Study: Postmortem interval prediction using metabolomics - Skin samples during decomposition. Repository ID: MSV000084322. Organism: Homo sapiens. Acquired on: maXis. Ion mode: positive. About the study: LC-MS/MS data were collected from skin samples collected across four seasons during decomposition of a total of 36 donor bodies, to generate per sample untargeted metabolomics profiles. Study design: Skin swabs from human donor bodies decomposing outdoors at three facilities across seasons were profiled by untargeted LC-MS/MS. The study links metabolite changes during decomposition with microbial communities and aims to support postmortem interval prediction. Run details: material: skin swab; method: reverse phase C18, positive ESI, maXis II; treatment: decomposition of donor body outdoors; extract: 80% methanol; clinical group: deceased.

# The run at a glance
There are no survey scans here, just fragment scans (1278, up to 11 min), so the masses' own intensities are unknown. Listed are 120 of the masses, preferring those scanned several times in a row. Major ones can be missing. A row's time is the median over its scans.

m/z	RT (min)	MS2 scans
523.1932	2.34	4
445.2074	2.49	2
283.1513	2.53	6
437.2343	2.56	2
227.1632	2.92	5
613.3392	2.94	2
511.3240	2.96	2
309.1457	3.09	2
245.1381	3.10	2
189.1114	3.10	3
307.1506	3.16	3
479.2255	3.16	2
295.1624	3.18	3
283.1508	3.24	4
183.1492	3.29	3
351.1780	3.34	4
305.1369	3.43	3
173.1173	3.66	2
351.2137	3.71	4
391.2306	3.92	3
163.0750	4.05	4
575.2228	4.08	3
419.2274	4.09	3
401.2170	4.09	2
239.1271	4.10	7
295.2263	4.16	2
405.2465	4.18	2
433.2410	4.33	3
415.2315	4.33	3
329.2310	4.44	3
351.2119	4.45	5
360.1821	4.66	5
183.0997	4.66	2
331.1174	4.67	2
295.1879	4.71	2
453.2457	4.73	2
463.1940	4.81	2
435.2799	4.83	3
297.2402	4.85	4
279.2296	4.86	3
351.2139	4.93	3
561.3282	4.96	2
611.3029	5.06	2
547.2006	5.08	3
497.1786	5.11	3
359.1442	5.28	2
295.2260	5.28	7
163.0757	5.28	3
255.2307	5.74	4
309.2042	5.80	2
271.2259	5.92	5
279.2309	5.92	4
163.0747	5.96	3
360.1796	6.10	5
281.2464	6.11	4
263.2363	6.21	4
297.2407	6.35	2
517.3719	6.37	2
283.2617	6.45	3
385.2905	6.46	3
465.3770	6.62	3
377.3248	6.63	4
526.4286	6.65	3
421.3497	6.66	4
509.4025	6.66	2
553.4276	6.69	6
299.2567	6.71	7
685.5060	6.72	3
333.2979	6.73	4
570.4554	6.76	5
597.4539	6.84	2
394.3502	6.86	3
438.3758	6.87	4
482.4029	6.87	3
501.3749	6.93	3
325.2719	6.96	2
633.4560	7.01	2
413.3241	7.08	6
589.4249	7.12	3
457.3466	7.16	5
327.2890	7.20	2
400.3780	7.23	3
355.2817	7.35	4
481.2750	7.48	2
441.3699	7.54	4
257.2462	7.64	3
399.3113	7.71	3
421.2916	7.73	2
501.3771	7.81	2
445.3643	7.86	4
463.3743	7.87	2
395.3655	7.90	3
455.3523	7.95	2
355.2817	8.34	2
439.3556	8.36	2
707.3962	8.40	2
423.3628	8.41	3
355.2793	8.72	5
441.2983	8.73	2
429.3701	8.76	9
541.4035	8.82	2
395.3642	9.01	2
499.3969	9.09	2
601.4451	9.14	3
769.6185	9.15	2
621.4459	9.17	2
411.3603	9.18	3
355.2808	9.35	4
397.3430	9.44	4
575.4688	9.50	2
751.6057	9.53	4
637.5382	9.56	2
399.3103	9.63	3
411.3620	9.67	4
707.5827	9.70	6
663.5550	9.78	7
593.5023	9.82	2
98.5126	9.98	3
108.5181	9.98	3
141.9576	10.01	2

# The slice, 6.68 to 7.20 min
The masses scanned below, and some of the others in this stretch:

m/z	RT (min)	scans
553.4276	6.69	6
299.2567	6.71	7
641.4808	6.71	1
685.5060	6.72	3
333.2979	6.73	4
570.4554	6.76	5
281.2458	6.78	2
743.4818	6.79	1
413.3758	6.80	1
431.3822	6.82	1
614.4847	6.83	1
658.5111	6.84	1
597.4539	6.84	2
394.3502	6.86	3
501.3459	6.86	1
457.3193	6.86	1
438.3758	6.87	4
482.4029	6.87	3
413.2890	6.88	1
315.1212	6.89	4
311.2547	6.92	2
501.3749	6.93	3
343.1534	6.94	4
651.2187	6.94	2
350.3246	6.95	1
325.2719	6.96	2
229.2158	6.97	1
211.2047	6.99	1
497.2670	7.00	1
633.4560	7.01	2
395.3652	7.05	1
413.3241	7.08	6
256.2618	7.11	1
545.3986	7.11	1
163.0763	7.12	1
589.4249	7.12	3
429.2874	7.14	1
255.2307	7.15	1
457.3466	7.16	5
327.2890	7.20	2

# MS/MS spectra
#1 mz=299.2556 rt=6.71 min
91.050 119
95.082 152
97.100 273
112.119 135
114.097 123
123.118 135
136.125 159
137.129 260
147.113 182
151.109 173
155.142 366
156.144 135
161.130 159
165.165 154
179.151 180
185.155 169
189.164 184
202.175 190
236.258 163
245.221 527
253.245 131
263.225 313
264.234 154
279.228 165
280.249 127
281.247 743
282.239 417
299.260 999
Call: Best ion formula, uncertain: C18H35O3+. Much of the strong signal is not assigned to this ion.

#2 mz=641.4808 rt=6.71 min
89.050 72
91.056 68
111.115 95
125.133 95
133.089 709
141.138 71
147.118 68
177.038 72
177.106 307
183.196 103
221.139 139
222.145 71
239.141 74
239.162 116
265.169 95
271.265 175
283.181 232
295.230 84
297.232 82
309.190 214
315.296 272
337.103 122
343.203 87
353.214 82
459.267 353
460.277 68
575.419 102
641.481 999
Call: Best ion formula, uncertain: C33H69O11+. A better scan would help confirm this.

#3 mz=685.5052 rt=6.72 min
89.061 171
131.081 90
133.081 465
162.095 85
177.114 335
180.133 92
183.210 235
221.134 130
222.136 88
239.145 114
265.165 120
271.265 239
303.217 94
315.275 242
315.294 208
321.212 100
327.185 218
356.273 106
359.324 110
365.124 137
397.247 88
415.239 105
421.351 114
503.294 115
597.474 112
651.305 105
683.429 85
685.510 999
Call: The ion is C35H73O12+. A better scan would help confirm this.

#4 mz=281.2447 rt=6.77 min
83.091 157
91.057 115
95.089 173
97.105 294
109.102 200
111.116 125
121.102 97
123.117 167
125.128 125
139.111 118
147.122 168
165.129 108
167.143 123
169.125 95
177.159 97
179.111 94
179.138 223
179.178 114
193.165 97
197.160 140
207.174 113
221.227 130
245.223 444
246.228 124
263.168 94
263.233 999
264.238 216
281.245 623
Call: The ion is C18H33O2+. A better scan would help confirm this.

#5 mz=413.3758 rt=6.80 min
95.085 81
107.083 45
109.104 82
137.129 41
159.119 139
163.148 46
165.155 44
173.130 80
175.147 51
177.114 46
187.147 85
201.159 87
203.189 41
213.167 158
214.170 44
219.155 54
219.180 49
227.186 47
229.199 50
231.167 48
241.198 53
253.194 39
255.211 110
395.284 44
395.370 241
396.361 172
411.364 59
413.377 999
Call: The ion is C29H49O+.

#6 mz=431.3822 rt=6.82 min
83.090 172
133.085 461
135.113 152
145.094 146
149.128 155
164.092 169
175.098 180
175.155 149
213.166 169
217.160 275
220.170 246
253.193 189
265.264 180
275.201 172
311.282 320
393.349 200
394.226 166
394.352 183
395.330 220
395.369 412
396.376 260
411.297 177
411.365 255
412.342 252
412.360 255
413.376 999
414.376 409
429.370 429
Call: Best ion formula, uncertain: C29H51O2+. A better scan would help confirm this. Much of the strong signal is not assigned to this ion.

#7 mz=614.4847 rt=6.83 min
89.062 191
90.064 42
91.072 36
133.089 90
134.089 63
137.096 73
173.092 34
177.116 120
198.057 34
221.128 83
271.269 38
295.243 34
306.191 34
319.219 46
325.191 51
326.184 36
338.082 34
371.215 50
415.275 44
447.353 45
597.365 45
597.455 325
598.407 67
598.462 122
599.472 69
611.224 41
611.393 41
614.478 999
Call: Best ion formula, uncertain: C31H68NO10+. A better scan would help confirm this.

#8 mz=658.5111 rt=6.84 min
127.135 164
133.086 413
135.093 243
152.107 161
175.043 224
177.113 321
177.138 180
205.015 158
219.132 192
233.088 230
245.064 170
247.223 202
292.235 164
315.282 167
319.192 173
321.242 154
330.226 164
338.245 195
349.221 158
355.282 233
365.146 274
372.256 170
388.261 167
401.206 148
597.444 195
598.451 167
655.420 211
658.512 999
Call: Best ion formula, uncertain: C33H72NO11+. A better scan would help confirm this.

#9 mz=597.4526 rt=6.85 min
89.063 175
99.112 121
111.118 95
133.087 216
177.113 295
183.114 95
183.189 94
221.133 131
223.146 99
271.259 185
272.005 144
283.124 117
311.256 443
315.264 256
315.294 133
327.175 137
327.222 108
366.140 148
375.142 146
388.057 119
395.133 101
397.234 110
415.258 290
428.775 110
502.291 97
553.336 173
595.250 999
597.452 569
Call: Best ion formula, uncertain: C31H65O10+. A better scan would help confirm this. Much of the strong signal is not assigned to this ion.

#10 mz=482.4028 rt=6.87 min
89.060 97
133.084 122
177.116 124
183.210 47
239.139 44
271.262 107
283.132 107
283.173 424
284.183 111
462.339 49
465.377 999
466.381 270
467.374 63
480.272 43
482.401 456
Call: Ion C25H56NO7+, likely [M+NH4]+ of C25H52O7; structure open. (p = 0.85). Class: Organooxygen compounds.
Peak assignments:
183.210 = C13H27+
283.173 = C12H27O7+
465.377 = C25H53O7+
482.401 = C25H56NO7+ (precursor)
Structure candidates for C25H52O7 [M+NH4]+, most likely first:
33% CCCCCCCCCCCCCOCCOCCOCCOCCOCCOCCO
15% CC(C)CCCCCCCCCCOCCOCCOCCOCCOCCOCCO
52% none of these

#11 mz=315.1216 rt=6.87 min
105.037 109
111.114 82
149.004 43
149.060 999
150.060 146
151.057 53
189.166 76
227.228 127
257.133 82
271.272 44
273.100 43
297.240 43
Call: Tentatively Diethylene glycol dibenzoate, O=C(OCCOCCOC(=O)c1ccccc1)c1ccccc1 (C18H18O5, [M+H]+). A better scan would help confirm this. (p = 0.62).
Peak assignments:
149.060 = C9H9O2+
Structure candidates for C18H18O5 [M+H]+, most likely first:
62% Diethylene glycol dibenzoate, O=C(OCCOCCOC(=O)c1ccccc1)c1ccccc1
38% none of these

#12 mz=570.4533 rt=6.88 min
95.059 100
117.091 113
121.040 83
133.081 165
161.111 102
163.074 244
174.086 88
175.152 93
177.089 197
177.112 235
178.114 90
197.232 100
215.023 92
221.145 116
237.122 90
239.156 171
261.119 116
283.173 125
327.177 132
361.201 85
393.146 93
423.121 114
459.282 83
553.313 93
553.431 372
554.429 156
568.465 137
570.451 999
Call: The ion is C29H64NO9+. A better scan would help confirm this.

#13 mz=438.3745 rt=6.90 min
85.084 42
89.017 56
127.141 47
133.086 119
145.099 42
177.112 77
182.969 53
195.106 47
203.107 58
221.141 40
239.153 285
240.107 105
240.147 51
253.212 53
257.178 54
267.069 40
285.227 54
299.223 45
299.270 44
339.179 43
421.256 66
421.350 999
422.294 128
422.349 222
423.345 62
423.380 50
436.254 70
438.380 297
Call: Best ion formula, uncertain: C23H52NO6+. A better scan would help confirm this. (p = 0.76).
Peak assignments:
421.350 = C23H49O6+
422.349 = C22H48NO6+
438.380 = C23H52NO6+ (precursor)

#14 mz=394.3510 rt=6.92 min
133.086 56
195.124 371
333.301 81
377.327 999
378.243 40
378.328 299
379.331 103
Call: Ion C21H48NO5+, likely [M+NH4]+ of C21H44O5; structure open. A better scan would help confirm this. (p = 0.92).
Peak assignments:
195.124 = C8H19O5+
333.301 = C19H41O4+
377.327 = C21H45O5+
Structure candidates for C21H44O5 [M+NH4]+, most likely first:
21% 2-[2-[2-(2-tridecoxyethoxy)ethoxy]ethoxy]ethanol, CCCCCCCCCCCCCOCCOCCOCCOCCO
9% 2-[2-[2-[2-(11-methyldodecoxy)ethoxy]ethoxy]ethoxy]ethanol, CC(C)CCCCCCCCCCOCCOCCOCCOCCO
3% CCCCCCCCCC(C)CCOCCOCCOCCOCCO (in silico)
67% none of these

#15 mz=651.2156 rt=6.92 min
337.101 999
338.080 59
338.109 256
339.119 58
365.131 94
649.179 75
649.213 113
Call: Best ion formula, uncertain: C36H36NaO10+. (p = 0.57)

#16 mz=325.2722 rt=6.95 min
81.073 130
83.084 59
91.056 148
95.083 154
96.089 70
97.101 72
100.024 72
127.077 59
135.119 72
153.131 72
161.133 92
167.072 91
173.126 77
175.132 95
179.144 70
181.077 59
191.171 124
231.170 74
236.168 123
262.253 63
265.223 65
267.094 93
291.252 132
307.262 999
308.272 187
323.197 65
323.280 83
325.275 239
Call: Best ion formula, uncertain: C20H37O3+. (p = 0.81).
Peak assignments:
83.084 = C6H11+
97.101 = C7H13+
127.077 = C7H11O2+
161.133 = C12H17+
175.132 = C9H19O3+
179.144 = C12H19O+
307.262 = C20H35O2+
325.275 = C20H37O3+ (precursor)

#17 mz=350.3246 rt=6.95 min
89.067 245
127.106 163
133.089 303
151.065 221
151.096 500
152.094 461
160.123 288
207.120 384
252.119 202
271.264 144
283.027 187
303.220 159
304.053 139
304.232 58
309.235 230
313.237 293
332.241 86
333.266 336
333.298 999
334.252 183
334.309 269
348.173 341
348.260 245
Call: Best ion formula, uncertain: C19H44NO4+. A better scan would help confirm this.

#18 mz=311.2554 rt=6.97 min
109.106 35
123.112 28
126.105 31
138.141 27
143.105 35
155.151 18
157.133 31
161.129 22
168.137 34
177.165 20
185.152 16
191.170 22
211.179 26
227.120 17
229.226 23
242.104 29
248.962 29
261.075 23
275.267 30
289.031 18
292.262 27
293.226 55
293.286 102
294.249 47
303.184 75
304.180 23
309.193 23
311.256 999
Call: Best ion formula, uncertain: C19H35O3+. A better scan would help confirm this.

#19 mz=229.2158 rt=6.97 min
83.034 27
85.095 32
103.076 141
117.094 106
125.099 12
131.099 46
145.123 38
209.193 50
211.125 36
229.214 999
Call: Ion C14H29O2+, likely [M+H]+ of C14H28O2; structure open.

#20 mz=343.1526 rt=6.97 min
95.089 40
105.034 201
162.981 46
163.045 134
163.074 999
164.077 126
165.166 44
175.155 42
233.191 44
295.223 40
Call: Tentatively Di(propylene glycol) dibenzoate, CC(COCC(C)OC(=O)c1ccccc1)OC(=O)c1ccccc1 (C20H22O5, [M+H]+). A better scan would help confirm this. (p = 0.56).
Peak assignments:
105.034 = C7H5O+
163.074 = C10H11O2+
Structure candidates for C20H22O5 [M+H]+, most likely first:
56% Di(propylene glycol) dibenzoate, CC(COCC(C)OC(=O)c1ccccc1)OC(=O)c1ccccc1
7% 2-(2-benzoyloxypropoxy)propyl benzoate, CC(COC(=O)c1ccccc1)OCC(C)OC(=O)c1ccccc1
6% 3-(3-benzoyloxypropoxy)propyl benzoate, O=C(OCCCOCCCOC(=O)c1ccccc1)c1ccccc1
31% none of these

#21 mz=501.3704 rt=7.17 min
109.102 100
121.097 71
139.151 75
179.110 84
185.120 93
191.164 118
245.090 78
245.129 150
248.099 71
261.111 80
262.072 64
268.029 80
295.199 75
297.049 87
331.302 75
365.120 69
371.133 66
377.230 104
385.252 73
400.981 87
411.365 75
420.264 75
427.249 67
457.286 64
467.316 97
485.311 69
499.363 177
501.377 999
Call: Best ion formula, uncertain: C26H54NaO7+. This ion alone may not settle the call.

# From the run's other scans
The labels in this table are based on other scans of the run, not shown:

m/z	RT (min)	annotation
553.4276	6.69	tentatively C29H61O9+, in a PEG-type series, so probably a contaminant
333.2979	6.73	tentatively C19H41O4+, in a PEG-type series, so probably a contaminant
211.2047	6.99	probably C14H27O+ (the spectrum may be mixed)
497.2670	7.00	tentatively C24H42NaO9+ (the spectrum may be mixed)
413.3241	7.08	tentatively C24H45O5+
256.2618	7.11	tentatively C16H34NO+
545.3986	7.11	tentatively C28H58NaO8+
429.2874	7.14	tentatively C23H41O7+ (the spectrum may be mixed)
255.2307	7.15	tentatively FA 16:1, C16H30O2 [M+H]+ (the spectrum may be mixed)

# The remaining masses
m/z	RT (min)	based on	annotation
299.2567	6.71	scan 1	tentatively C18H35O3+ (the spectrum may be mixed)
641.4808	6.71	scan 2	tentatively C33H69O11+, in a PEG-type series, so probably a contaminant
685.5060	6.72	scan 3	probably C35H73O12+, in a PEG-type series, so probably a contaminant
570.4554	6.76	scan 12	probably C29H64NO9+, in a PEG-type series, so probably a contaminant
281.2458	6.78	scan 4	probably C18H33O2+
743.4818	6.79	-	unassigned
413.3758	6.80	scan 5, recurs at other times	probably C29H49O+ (perhaps background, or a peak's tail)
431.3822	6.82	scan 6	tentatively C29H51O2+ (the spectrum may be mixed)
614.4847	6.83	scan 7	tentatively C31H68NO10+, in a PEG-type series, so probably a contaminant
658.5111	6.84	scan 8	tentatively C33H72NO11+, in a PEG-type series, so probably a contaminant
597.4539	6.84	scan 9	tentatively C31H65O10+ (the spectrum may be mixed), in a PEG-type series, so probably a contaminant
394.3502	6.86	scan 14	probably C21H44O5 [M+NH4]+, in a PEG-type series, so probably a contaminant
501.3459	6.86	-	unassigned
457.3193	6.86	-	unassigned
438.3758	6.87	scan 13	tentatively C23H52NO6+, in a PEG-type series, so probably a contaminant
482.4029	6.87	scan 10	probably C25H52O7 [M+NH4]+, in a PEG-type series, so probably a contaminant
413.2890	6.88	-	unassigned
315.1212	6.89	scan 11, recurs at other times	tentatively Diethylene glycol dibenzoate, C18H18O5 [M+H]+, usually a lab contaminant (perhaps background, or a peak's tail)
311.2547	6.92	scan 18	tentatively C19H35O3+
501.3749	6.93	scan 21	tentatively C26H54NaO7+
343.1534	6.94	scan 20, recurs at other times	tentatively Di(propylene glycol) dibenzoate, C20H22O5 [M+H]+, usually a lab contaminant (perhaps background, or a peak's tail)
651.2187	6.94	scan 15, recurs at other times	tentatively C36H36NaO10+ (perhaps background, or a peak's tail)
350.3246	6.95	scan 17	tentatively C19H44NO4+, in a PEG-type series, so probably a contaminant
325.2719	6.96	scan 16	tentatively C20H37O3+
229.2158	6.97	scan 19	probably C14H28O2 [M+H]+
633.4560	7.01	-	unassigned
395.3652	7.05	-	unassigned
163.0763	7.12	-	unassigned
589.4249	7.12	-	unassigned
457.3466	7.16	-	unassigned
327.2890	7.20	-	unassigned